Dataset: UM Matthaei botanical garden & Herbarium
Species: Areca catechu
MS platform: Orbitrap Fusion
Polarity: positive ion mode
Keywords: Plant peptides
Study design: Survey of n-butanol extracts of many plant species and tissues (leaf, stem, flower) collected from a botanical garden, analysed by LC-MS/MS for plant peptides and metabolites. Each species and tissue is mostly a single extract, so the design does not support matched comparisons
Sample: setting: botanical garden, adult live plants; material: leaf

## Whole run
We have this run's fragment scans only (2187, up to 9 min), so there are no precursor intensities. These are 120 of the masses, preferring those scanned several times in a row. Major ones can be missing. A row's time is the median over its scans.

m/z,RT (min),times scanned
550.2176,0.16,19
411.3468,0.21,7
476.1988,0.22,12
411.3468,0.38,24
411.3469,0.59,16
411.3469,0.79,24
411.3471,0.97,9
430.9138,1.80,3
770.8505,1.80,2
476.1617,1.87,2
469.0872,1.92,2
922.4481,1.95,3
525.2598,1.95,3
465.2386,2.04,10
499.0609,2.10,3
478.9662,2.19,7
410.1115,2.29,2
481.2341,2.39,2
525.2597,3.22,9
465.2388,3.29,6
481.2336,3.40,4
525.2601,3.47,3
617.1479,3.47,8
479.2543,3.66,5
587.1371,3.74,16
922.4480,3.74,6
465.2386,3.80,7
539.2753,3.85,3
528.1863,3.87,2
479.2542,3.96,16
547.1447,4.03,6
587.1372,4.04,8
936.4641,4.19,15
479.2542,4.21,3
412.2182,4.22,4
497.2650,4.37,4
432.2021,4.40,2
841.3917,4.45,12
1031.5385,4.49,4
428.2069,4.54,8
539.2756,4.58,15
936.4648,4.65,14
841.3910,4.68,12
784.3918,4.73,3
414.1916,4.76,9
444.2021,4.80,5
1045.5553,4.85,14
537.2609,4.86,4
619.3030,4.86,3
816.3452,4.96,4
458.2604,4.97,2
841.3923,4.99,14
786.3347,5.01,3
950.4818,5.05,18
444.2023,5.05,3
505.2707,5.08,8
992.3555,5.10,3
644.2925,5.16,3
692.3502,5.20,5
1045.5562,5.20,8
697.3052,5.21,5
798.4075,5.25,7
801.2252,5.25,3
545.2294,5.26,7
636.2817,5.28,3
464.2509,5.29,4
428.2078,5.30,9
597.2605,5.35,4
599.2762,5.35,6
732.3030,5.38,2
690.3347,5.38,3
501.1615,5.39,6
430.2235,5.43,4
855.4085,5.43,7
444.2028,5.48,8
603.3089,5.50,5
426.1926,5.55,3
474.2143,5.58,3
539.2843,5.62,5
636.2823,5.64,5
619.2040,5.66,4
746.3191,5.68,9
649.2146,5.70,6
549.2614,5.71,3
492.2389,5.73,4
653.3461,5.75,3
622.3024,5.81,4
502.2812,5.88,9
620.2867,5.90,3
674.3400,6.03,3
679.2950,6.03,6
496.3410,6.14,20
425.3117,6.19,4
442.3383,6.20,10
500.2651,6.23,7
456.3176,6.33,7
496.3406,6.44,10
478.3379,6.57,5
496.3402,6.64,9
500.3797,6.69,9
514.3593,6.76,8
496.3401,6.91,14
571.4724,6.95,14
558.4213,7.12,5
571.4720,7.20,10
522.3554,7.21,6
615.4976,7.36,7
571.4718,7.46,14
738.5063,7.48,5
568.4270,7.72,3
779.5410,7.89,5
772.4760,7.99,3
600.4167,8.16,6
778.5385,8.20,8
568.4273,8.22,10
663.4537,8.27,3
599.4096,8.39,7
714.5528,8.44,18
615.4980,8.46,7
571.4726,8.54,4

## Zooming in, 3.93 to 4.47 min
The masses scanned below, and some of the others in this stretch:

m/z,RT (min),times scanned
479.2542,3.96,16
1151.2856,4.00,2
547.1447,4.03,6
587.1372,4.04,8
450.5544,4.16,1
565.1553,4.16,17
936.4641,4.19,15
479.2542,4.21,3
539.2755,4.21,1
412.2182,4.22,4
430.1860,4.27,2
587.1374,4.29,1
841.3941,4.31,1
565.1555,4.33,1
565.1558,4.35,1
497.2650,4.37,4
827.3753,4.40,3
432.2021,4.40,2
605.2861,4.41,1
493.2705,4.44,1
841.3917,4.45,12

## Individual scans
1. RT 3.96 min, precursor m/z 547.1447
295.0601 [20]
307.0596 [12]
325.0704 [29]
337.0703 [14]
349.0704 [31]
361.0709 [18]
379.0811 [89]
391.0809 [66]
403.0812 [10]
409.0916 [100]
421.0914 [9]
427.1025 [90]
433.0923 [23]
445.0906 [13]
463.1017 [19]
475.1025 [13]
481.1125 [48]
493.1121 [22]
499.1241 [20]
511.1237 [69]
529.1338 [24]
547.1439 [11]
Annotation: Ion formula C26H27O13+; adduct and structure open.
Fragment ions: 295.0601: C17H11O5+ | 307.0596: C18H11O5+ | 325.0704: C18H13O6+ | 337.0703: C19H13O6+ | 349.0704: C20H13O6+ | 379.0811: C21H15O7+ | 403.0812: C23H15O7+ | 409.0916: C22H17O8+ | 421.0914: C23H17O8+ | 427.1025: C22H19O9+ | 433.0923: C24H17O8+ | 463.1017: C25H19O9+ | 475.1025: C26H19O9+ | 481.1125: C25H21O10+ | 493.1121: C26H21O10+ (3 H2O lost) | 499.1241: C25H23O11+ (CH4O2 lost) | 511.1237: C26H23O11+ (2 H2O lost) | 529.1338: C26H25O12+ (H2O lost) | 547.1439: precursor

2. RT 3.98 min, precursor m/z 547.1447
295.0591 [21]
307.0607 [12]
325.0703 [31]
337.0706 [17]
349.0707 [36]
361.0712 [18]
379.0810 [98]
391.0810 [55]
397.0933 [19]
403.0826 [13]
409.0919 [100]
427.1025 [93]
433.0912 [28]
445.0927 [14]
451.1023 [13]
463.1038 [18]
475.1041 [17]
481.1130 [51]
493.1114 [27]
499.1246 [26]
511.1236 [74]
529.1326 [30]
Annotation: Ion formula C26H27O13+; adduct and structure open.
Fragment ions: 307.0607: C18H11O5+ | 325.0703: C18H13O6+ | 337.0706: C19H13O6+ | 349.0707: C20H13O6+ | 379.0810: C21H15O7+ | 397.0933: C21H17O8+ | 403.0826: C23H15O7+ | 409.0919: C22H17O8+ | 427.1025: C22H19O9+ | 433.0912: C24H17O8+ | 445.0927: C25H17O8+ | 451.1023: C24H19O9+ | 463.1038: C25H19O9+ | 475.1041: C26H19O9+ | 481.1130: C25H21O10+ | 499.1246: C25H23O11+ (CH4O2 lost) | 511.1236: C26H23O11+ (2 H2O lost)

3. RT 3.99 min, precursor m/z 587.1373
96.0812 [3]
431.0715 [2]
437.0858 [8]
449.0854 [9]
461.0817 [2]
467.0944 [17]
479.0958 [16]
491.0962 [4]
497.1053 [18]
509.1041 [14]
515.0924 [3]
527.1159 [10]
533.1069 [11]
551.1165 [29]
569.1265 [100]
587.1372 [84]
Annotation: Formula C26H28O14, ion [M+Na]+. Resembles Schaftoside (O=c1cc(-c2ccc(O)cc2)oc2c(C3OCC(O)C(O)C3O)c(O)c(C3OC(CO)C(O)C(O)C3O)c(O)c12) but not peak for peak; possibly an isomer. The isomer Isoschaftoside (O=c1cc(-c2ccc(O)cc2)oc2c(C3OC(CO)C(O)C(O)C3O)c(O)c(C3OCC(O)C(O)C3O)c(O)c12) fits about as well.
Fragment ions: 437.0858: C21H18NaO9+ | 449.0854: C22H18NaO9+ | 467.0944: C22H20NaO10+ | 479.0958: C23H20NaO10+ | 497.1053: C23H22NaO11+ (C3H6O3 lost) | 527.1159: C24H24NaO12+ (C2H4O2 lost) | 569.1265: C26H26NaO13+ (H2O lost) | 587.1372: precursor

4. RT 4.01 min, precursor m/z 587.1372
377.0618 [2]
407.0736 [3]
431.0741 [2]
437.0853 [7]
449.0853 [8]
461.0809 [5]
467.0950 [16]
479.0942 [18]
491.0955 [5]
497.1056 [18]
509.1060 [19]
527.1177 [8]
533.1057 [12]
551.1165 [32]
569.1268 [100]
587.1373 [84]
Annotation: [M+Na]+ of C26H28O14. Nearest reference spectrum Schaftoside, O=c1cc(-c2ccc(O)cc2)oc2c(C3OCC(O)C(O)C3O)c(O)c(C3OC(CO)C(O)C(O)C3O)c(O)c12; the fit is partial, so an isomer is as likely. Could also be Isoschaftoside (O=c1cc(-c2ccc(O)cc2)oc2c(C3OC(CO)C(O)C(O)C3O)c(O)c(C3OCC(O)C(O)C3O)c(O)c12).
Fragment ions: 407.0736: C20H16NaO8+ | 437.0853: C21H18NaO9+ | 449.0853: C22H18NaO9+ | 467.0950: C22H20NaO10+ | 479.0942: C23H20NaO10+ | 497.1056: C23H22NaO11+ (C3H6O3 lost) | 509.1060: C24H22NaO11+ (C2H6O3 lost) | 527.1177: C24H24NaO12+ (C2H4O2 lost) | 569.1268: C26H26NaO13+ (H2O lost) | 587.1373: precursor

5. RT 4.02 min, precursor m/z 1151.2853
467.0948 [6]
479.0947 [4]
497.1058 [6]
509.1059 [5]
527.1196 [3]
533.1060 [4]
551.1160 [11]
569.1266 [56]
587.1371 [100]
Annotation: Elutes with scan 3, and together they fit one molecule, C26H28O14, as [M+Na]+ there and [2M+Na]+ here. So this ion is probably C52H56NaO28+.

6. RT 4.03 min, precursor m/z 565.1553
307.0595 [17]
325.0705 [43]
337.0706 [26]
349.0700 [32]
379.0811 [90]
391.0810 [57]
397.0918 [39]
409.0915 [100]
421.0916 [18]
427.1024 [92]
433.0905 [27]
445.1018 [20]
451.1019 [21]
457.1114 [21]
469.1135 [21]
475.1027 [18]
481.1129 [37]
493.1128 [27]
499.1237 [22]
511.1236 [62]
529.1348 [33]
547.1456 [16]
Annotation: C26H28O14, seen as [M+H]+. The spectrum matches Isoschaftoside, O=c1cc(-c2ccc(O)cc2)oc2c(C3OC(CO)C(O)C(O)C3O)c(O)c(C3OCC(O)C(O)C3O)c(O)c12 (MSI level 2). Could also be Schaftoside (O=c1cc(-c2ccc(O)cc2)oc2c(C3OCC(O)C(O)C3O)c(O)c(C3OC(CO)C(O)C(O)C3O)c(O)c12).
Fragment ions: 325.0705: C18H13O6+ | 337.0706: C19H13O6+ | 397.0918: C21H17O8+ | 421.0916: C23H17O8+ | 427.1024: C22H19O9+ | 451.1019: C24H19O9+ | 469.1135: C24H21O10+ | 475.1027: C26H19O9+ | 481.1129: C25H21O10+ | 493.1128: C26H21O10+ | 499.1237: C25H23O11+ | 511.1236: C26H23O11+ (3 H2O lost) | 529.1348: C26H25O12+ (2 H2O lost)

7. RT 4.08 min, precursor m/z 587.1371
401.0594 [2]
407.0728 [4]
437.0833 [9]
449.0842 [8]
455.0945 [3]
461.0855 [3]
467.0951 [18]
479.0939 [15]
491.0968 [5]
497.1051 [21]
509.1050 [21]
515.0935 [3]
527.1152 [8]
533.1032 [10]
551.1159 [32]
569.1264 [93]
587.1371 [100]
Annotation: Tentative: Schaftoside (C26H28O14, [M+Na]+), O=c1cc(-c2ccc(O)cc2)oc2c(C3OCC(O)C(O)C3O)c(O)c(C3OC(CO)C(O)C(O)C3O)c(O)c12, or a close isomer. Could also be Isoschaftoside (O=c1cc(-c2ccc(O)cc2)oc2c(C3OC(CO)C(O)C(O)C3O)c(O)c(C3OCC(O)C(O)C3O)c(O)c12).
Fragment ions: 449.0842: C22H18NaO9+ | 467.0951: C22H20NaO10+ | 479.0939: C23H20NaO10+ | 497.1051: C23H22NaO11+ (C3H6O3 lost) | 509.1050: C24H22NaO11+ (C2H6O3 lost) | 527.1152: C24H24NaO12+ (C2H4O2 lost) | 569.1264: C26H26NaO13+ (H2O lost) | 587.1371: precursor

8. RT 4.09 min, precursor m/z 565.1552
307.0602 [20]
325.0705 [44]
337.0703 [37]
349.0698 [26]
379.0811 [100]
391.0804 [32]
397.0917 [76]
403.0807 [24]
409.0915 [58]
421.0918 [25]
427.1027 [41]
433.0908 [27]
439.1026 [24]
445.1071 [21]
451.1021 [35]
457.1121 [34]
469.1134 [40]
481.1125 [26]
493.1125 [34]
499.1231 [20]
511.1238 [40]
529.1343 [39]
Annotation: Ion formula C26H29O14+; adduct and structure open.
Fragment ions: 307.0602: C18H11O5+ | 325.0705: C18H13O6+ | 337.0703: C19H13O6+ | 397.0917: C21H17O8+ | 403.0807: C23H15O7+ | 421.0918: C23H17O8+ | 427.1027: C22H19O9+ | 439.1026: C23H19O9+ | 451.1021: C24H19O9+ | 457.1121: C23H21O10+ | 469.1134: C24H21O10+ | 481.1125: C25H21O10+ | 493.1125: C26H21O10+ | 499.1231: C25H23O11+ | 511.1238: C26H23O11+ (3 H2O lost) | 529.1343: C26H25O12+ (2 H2O lost)

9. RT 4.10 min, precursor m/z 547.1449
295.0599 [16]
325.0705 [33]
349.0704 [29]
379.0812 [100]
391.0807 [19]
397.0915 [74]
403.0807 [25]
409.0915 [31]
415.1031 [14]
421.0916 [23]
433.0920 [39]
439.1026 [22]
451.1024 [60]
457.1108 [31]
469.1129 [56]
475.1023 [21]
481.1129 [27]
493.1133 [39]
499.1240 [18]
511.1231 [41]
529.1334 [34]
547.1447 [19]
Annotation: Ion formula C26H27O13+; adduct and structure open. Likely class: Flavonoids.
Fragment ions: 295.0599: C17H11O5+ | 325.0705: C18H13O6+ | 349.0704: C20H13O6+ | 379.0812: C21H15O7+ | 397.0915: C21H17O8+ | 403.0807: C23H15O7+ | 409.0915: C22H17O8+ | 415.1031: C21H19O9+ | 421.0916: C23H17O8+ | 433.0920: C24H17O8+ | 439.1026: C23H19O9+ | 451.1024: C24H19O9+ | 469.1129: C24H21O10+ (C2H6O3 lost) | 475.1023: C26H19O9+ | 481.1129: C25H21O10+ | 493.1133: C26H21O10+ (3 H2O lost) | 499.1240: C25H23O11+ (CH4O2 lost) | 511.1231: C26H23O11+ (2 H2O lost) | 529.1334: C26H25O12+ (H2O lost) | 547.1447: precursor

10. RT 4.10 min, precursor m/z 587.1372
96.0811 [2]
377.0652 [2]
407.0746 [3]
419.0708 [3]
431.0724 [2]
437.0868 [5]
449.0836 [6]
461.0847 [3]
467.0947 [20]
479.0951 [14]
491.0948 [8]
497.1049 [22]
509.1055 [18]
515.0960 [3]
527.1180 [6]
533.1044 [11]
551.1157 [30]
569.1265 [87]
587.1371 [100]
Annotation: [M+Na]+ of C26H28O14. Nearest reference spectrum Schaftoside, O=c1cc(-c2ccc(O)cc2)oc2c(C3OCC(O)C(O)C3O)c(O)c(C3OC(CO)C(O)C(O)C3O)c(O)c12; the fit is partial, so an isomer is as likely. Ambiguous: Isoschaftoside (O=c1cc(-c2ccc(O)cc2)oc2c(C3OC(CO)C(O)C(O)C3O)c(O)c(C3OCC(O)C(O)C3O)c(O)c12) fits too.
Fragment ions: 407.0746: C20H16NaO8+ | 437.0868: C23H17O9+ | 449.0836: C22H18NaO9+ | 467.0947: C22H20NaO10+ | 479.0951: C23H20NaO10+ | 497.1049: C23H22NaO11+ (C3H6O3 lost) | 509.1055: C24H22NaO11+ (C2H6O3 lost) | 569.1265: C26H26NaO13+ (H2O lost) | 587.1371: precursor

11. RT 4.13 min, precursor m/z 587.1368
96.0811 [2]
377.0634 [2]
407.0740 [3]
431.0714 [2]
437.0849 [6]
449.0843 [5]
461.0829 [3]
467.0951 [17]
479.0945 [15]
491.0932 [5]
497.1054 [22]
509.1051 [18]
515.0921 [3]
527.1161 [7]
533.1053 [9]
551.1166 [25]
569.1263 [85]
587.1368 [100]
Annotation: [M+Na]+ of C26H28O14. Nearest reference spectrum Schaftoside, C1(O)C(O)COC(c2c(O)c(C3OC(CO)C(O)C(O)C3O)c(O)c3c(=O)cc(-c4ccc(O)cc4)oc23)C1O; the fit is partial, so an isomer is as likely. The isomer Isoschaftoside (O=c1cc(-c2ccc(O)cc2)oc2c(C3OC(CO)C(O)C(O)C3O)c(O)c(C3OCC(O)C(O)C3O)c(O)c12) fits about as well.
Fragment ions: 377.0634: C19H14NaO7+ | 407.0740: C20H16NaO8+ | 437.0849: C21H18NaO9+ | 449.0843: C22H18NaO9+ | 467.0951: C22H20NaO10+ | 479.0945: C23H20NaO10+ | 497.1054: C23H22NaO11+ (C3H6O3 lost) | 509.1051: C24H22NaO11+ (C2H6O3 lost) | 527.1161: C24H24NaO12+ (C2H4O2 lost) | 569.1263: C26H26NaO13+ (H2O lost) | 587.1368: precursor

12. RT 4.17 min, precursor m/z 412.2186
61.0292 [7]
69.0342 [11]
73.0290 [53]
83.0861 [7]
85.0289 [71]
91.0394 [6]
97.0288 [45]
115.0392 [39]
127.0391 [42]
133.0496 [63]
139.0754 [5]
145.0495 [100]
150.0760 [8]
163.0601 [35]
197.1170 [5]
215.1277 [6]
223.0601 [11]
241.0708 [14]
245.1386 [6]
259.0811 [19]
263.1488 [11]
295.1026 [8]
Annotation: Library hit: 3-Hexenylvicianoside; C17H30O10; [M+NH4]+; CCC=CCCOC1OC(COC2OCC(O)C(O)C2O)C(O)C(O)C1O. A positional isomer or stereoisomer could give the same spectrum.
Fragment ions: 61.0292: C2H5O2+ | 69.0342: C4H5O+ | 73.0290: C3H5O2+ | 83.0861: C6H11+ | 85.0289: C4H5O2+ | 91.0394: C3H7O3+ | 97.0288: C5H5O2+ | 115.0392: C5H7O3+ | 127.0391: C6H7O3+ | 133.0496: C5H9O4+ | 139.0754: C8H11O2+ | 145.0495: C6H9O4+ | 150.0760: C5H12NO4+ | 163.0601: C6H11O5+ | 197.1170: C11H17O3+ | 215.1277: C11H19O4+ | 223.0601: C11H11O5+ | 245.1386: C12H21O5+ | 263.1488: C12H23O6+ | 295.1026: C11H19O9+

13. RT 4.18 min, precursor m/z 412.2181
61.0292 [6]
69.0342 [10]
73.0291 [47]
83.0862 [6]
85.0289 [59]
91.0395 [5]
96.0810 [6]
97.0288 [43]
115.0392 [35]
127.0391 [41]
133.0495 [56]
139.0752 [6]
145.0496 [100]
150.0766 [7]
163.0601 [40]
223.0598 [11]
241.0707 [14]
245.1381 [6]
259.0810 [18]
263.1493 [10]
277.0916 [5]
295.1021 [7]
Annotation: Ion formula C17H34NO10+; adduct and structure open.
Fragment ions: 61.0292: C2H5O2+ | 69.0342: C4H5O+ | 73.0291: C3H5O2+ | 83.0862: C6H11+ | 85.0289: C4H5O2+ | 91.0395: C3H7O3+ | 97.0288: C5H5O2+ | 115.0392: C5H7O3+ | 127.0391: C6H7O3+ | 133.0495: C5H9O4+ | 139.0752: C8H11O2+ | 145.0496: C6H9O4+ | 150.0766: C5H12NO4+ | 163.0601: C6H11O5+ | 223.0598: C11H11O5+ | 245.1381: C12H21O5+ | 263.1493: C12H23O6+ | 295.1021: C11H19O9+

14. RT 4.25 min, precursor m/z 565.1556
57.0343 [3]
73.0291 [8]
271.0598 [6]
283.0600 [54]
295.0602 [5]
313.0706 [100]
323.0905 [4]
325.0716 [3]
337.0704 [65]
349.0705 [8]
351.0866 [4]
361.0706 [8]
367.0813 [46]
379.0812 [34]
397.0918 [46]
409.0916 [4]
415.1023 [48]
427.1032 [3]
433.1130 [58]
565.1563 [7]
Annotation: Likely formula C26H28O14 ([M+H]+, ion C26H29O14+).
Fragment ions: 73.0291: C3H5O2+ | 271.0598: C15H11O5+ | 283.0600: C16H11O5+ | 295.0602: C17H11O5+ | 313.0706: C17H13O6+ | 337.0704: C19H13O6+ | 351.0866: C20H15O6+ | 367.0813: C20H15O7+ | 397.0918: C21H17O8+ | 415.1023: C21H19O9+ | 433.1130: C21H21O10+ | 565.1563: precursor
Ranked candidates for C26H28O14 [M+H]+: O=c1cc(-c2ccc(O)cc2)oc2c(C3OC(CO)C(O)C(O)C3OC3OCC(O)C(O)C3O)c(O)cc(O)c12, p=34% | Isovitexin 2''-O-arabinoside, O=c1cc(-c2ccc(O)cc2)oc2cc(O)c(C3OC(CO)C(O)C(O)C3OC3OCC(O)C(O)C3O)c(O)c12, p=13% | something else, p=53%

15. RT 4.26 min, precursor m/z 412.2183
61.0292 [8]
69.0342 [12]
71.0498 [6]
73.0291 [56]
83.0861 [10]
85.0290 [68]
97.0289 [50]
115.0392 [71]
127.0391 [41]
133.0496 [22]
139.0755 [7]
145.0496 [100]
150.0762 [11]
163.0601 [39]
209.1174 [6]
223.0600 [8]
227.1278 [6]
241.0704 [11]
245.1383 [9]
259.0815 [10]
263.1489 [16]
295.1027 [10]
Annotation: Putatively 3-Hexenylvicianoside (C17H30O10, [M+NH4]+): CCC=CCCOC1OC(COC2OCC(O)C(O)C2O)C(O)C(O)C1O Isomers are not excluded.
Fragment ions: 61.0292: C2H5O2+ | 69.0342: C4H5O+ | 71.0498: C4H7O+ | 73.0291: C3H5O2+ | 83.0861: C6H11+ | 85.0290: C4H5O2+ | 97.0289: C5H5O2+ | 115.0392: C5H7O3+ | 127.0391: C6H7O3+ | 133.0496: C5H9O4+ | 139.0755: C8H11O2+ | 145.0496: C6H9O4+ | 150.0762: C5H12NO4+ | 163.0601: C6H11O5+ | 209.1174: C12H17O3+ | 223.0600: C11H11O5+ | 245.1383: C12H21O5+ | 263.1489: C12H23O6+ | 295.1027: C11H19O9+

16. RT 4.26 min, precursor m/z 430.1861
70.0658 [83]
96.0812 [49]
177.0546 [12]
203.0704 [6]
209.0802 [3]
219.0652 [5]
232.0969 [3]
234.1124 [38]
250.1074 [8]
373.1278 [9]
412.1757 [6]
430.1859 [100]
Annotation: Tentative composition C23H28NO7+. This ion alone may not settle the call.
Fragment ions: 70.0658: C4H8N+ | 96.0812: C6H10N+ | 177.0546: C10H9O3+ | 203.0704: C12H11O3+ | 219.0652: C12H11O4+ | 234.1124: C13H16NO3+ | 250.1074: C13H16NO4+ | 373.1278: C20H21O7+ (C3H7N lost) | 412.1757: C23H26NO6+ (H2O lost) | 430.1859: precursor

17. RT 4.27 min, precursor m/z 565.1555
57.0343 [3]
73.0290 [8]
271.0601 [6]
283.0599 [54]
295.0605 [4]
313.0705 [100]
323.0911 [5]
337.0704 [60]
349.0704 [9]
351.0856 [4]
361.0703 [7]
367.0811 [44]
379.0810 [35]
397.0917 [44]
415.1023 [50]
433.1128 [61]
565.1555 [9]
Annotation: Likely formula C26H28O14 ([M+H]+, ion C26H29O14+).
Fragment ions: 73.0290: C3H5O2+ | 271.0601: C15H11O5+ | 283.0599: C16H11O5+ | 295.0605: C17H11O5+ | 313.0705: C17H13O6+ | 323.0911: C19H15O5+ | 337.0704: C19H13O6+ | 367.0811: C20H15O7+ | 397.0917: C21H17O8+ | 415.1023: C21H19O9+ | 433.1128: C21H21O10+ | 565.1555: precursor
Ranked candidates for C26H28O14 [M+H]+: O=c1cc(-c2ccc(O)cc2)oc2c(C3OC(CO)C(O)C(O)C3OC3OCC(O)C(O)C3O)c(O)cc(O)c12, p=34% | Isovitexin 2''-O-arabinoside, O=c1cc(-c2ccc(O)cc2)oc2cc(O)c(C3OC(CO)C(O)C(O)C3OC3OCC(O)C(O)C3O)c(O)c12, p=13% | something else, p=53%

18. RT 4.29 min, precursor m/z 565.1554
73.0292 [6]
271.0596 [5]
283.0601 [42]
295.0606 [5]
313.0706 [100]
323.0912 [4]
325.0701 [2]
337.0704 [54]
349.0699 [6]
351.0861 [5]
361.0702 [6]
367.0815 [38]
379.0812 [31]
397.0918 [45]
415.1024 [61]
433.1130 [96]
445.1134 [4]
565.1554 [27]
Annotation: Likely formula C26H28O14 ([M+H]+, ion C26H29O14+).
Fragment ions: 73.0292: C3H5O2+ | 271.0596: C15H11O5+ | 283.0601: C16H11O5+ | 295.0606: C17H11O5+ | 313.0706: C17H13O6+ | 337.0704: C19H13O6+ | 351.0861: C20H15O6+ | 367.0815: C20H15O7+ | 397.0918: C21H17O8+ | 415.1024: C21H19O9+ | 433.1130: C21H21O10+ | 445.1134: C22H21O10+ | 565.1554: precursor
Ranked candidates for C26H28O14 [M+H]+: O=c1cc(-c2ccc(O)cc2)oc2c(C3OC(CO)C(O)C(O)C3OC3OCC(O)C(O)C3O)c(O)cc(O)c12, p=34% | Isovitexin 2''-O-arabinoside, O=c1cc(-c2ccc(O)cc2)oc2cc(O)c(C3OC(CO)C(O)C(O)C3OC3OCC(O)C(O)C3O)c(O)c12, p=13% | something else, p=53%

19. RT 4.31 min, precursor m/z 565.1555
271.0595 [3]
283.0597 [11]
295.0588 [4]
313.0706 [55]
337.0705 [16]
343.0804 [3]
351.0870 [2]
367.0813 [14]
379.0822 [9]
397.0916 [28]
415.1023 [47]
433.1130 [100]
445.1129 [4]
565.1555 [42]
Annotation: Likely formula C26H28O14 ([M+H]+, ion C26H29O14+).
Fragment ions: 283.0597: C16H11O5+ | 313.0706: C17H13O6+ | 337.0705: C19H13O6+ | 367.0813: C20H15O7+ | 397.0916: C21H17O8+ | 415.1023: C21H19O9+ | 433.1130: C21H21O10+ | 445.1129: C22H21O10+ | 565.1555: precursor
Ranked candidates for C26H28O14 [M+H]+: O=c1cc(-c2ccc(O)cc2)oc2c(C3OC(CO)C(O)C(O)C3OC3OCC(O)C(O)C3O)c(O)cc(O)c12, p=34% | Isovitexin 2''-O-arabinoside, O=c1cc(-c2ccc(O)cc2)oc2cc(O)c(C3OC(CO)C(O)C(O)C3OC3OCC(O)C(O)C3O)c(O)c12, p=13% | something else, p=53%

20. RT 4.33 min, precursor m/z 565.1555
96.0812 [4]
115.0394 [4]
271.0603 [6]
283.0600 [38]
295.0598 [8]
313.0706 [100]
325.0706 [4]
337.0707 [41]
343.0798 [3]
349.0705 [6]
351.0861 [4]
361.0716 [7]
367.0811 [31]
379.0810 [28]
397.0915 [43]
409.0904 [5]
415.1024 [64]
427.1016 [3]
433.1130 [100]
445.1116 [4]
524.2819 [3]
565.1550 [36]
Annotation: Likely formula C26H28O14 ([M+H]+, ion C26H29O14+).
Fragment ions: 271.0603: C15H11O5+ | 283.0600: C16H11O5+ | 295.0598: C17H11O5+ | 313.0706: C17H13O6+ | 337.0707: C19H13O6+ | 367.0811: C20H15O7+ | 397.0915: C21H17O8+ | 415.1024: C21H19O9+ | 433.1130: C21H21O10+ | 565.1550: precursor
Ranked candidates for C26H28O14 [M+H]+: O=c1cc(-c2ccc(O)cc2)oc2c(C3OC(CO)C(O)C(O)C3OC3OCC(O)C(O)C3O)c(O)cc(O)c12, p=34% | Isovitexin 2''-O-arabinoside, O=c1cc(-c2ccc(O)cc2)oc2cc(O)c(C3OC(CO)C(O)C(O)C3OC3OCC(O)C(O)C3O)c(O)c12, p=13% | something else, p=53%

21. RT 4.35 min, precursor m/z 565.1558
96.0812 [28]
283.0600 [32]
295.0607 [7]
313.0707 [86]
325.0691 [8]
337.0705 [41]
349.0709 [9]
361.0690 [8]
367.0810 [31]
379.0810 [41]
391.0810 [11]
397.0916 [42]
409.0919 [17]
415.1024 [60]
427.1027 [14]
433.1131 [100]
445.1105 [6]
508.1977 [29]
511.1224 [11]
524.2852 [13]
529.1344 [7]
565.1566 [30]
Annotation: Likely formula C26H28O14 ([M+H]+, ion C26H29O14+).
Fragment ions: 283.0600: C16H11O5+ | 295.0607: C17H11O5+ | 313.0707: C17H13O6+ | 337.0705: C19H13O6+ | 367.0810: C20H15O7+ | 397.0916: C21H17O8+ | 415.1024: C21H19O9+ | 427.1027: C22H19O9+ | 433.1131: C21H21O10+ | 529.1344: C26H25O12+ (2 H2O lost) | 565.1566: precursor
Ranked candidates for C26H28O14 [M+H]+: O=c1cc(-c2ccc(O)cc2)oc2c(C3OC(CO)C(O)C(O)C3OC3OCC(O)C(O)C3O)c(O)cc(O)c12, p=34% | Isovitexin 2''-O-arabinoside, O=c1cc(-c2ccc(O)cc2)oc2cc(O)c(C3OC(CO)C(O)C(O)C3OC3OCC(O)C(O)C3O)c(O)c12, p=13% | something else, p=53%

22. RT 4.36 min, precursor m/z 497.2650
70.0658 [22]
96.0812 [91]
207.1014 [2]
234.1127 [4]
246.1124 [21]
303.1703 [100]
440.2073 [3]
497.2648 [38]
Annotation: Candidate ion formulas, none certain: C28H37N2O6+, score 0.68. If C28H37N2O6+: assigned product ions: 303.1703 C17H23N2O3+, 246.1124 C14H16NO3+, 96.0812 C6H10N+, 70.0658 C4H8N+. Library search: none.

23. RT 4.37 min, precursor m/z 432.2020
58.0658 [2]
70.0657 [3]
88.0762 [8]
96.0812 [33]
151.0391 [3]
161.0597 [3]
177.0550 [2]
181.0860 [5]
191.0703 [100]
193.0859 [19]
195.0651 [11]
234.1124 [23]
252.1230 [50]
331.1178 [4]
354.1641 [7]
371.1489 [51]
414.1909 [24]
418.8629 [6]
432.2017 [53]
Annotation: Ion formula C23H30NO7+; adduct and structure open.
Fragment ions: 88.0762: C4H10NO+ | 96.0812: C6H10N+ | 181.0860: C10H13O3+ | 191.0703: C11H11O3+ | 193.0859: C11H13O3+ | 195.0651: C10H11O4+ | 234.1124: C13H16NO3+ | 252.1230: C13H18NO4+ | 331.1178: C18H19O6+ | 371.1489: C21H23O6+ (C2H7NO lost) | 414.1909: C23H28NO6+ (H2O lost) | 432.2017: precursor

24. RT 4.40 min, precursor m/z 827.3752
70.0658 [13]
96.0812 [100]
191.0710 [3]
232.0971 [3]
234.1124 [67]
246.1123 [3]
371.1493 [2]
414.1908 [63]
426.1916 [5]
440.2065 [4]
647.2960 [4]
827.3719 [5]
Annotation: Tentative composition C46H55N2O12+.
Fragment ions: 70.0658: C4H8N+ | 96.0812: C6H10N+ | 234.1124: C13H16NO3+ | 414.1908: C23H28NO6+ | 426.1916: C24H28NO6+ | 827.3719: precursor

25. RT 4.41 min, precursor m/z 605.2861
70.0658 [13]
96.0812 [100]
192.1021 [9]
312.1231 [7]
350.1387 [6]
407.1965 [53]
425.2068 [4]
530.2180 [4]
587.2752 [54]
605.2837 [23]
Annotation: Tentative composition C34H41N2O8+.
Fragment ions: 70.0658: C4H8N+ | 96.0812: C6H10N+ | 192.1021: C11H14NO2+ | 312.1231: C18H18NO4+ | 350.1387: C21H20NO4+ | 407.1965: C24H27N2O4+ | 425.2068: C24H29N2O5+ | 530.2180: C31H32NO7+ (C3H9NO lost) | 587.2752: C34H39N2O7+ (H2O lost) | 605.2837: precursor

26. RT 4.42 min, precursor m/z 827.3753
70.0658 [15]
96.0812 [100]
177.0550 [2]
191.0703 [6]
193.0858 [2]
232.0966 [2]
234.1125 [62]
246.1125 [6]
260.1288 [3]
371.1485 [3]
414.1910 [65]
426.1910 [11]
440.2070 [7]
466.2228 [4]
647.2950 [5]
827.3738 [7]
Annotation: Tentative composition C46H55N2O12+.
Fragment ions: 70.0658: C4H8N+ | 96.0812: C6H10N+ | 191.0703: C11H11O3+ | 234.1125: C13H16NO3+ | 246.1125: C14H16NO3+ | 414.1910: C23H28NO6+ | 426.1910: C24H28NO6+ | 440.2070: C25H30NO6+ | 466.2228: C27H32NO6+ | 827.3738: precursor

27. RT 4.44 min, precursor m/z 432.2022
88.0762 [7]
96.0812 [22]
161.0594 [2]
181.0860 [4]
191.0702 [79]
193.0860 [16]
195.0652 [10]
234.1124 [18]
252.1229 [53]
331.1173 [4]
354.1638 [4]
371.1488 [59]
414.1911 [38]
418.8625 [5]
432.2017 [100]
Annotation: Ion formula C23H30NO7+; adduct and structure open.
Fragment ions: 88.0762: C4H10NO+ | 96.0812: C6H10N+ | 181.0860: C10H13O3+ | 191.0702: C11H11O3+ | 193.0860: C11H13O3+ | 195.0652: C10H11O4+ | 234.1124: C13H16NO3+ | 252.1229: C13H18NO4+ | 331.1173: C18H19O6+ | 371.1488: C21H23O6+ (C2H7NO lost) | 414.1911: C23H28NO6+ (H2O lost) | 432.2017: precursor

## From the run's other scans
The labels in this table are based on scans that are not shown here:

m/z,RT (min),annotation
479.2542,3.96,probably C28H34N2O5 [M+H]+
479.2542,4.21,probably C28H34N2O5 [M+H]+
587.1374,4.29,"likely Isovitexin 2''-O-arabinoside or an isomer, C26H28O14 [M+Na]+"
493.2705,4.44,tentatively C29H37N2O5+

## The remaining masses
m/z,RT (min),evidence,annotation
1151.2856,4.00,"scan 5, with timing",probably [2M+Na]+ of the molecule that gives 587.1372 (tentatively Schaftoside or an isomer)
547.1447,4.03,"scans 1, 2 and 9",C26H27O13+
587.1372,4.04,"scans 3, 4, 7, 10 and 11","tentatively Schaftoside or an isomer, C26H28O14 [M+Na]+"
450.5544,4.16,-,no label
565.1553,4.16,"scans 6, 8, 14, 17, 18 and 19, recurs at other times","putatively Isoschaftoside or an isomer, C26H28O14 [M+H]+ (perhaps background, or a peak's tail)"
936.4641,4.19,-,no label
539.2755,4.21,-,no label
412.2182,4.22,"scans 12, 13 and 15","putatively 3-Hexenylvicianoside or an isomer, C17H30O10 [M+NH4]+"
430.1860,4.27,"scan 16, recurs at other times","tentatively C23H28NO7+ (perhaps background, or a peak's tail)"
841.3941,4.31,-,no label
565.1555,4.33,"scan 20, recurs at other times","probably C26H28O14 [M+H]+ (perhaps background, or a peak's tail)"
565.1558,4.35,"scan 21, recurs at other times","probably C26H28O14 [M+H]+ (perhaps background, or a peak's tail)"
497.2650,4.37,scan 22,no label
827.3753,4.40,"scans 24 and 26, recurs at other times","tentatively C46H55N2O12+ (perhaps background, or a peak's tail)"
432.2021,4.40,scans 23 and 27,C23H30NO7+
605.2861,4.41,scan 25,tentatively C34H41N2O8+
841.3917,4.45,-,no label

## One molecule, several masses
- At 4.04 min, 2 masses probably come from one molecule, tentatively Schaftoside or an isomer (C26H28O14): 587.1372 [M+Na]+ and 1151.2856 [2M+Na]+.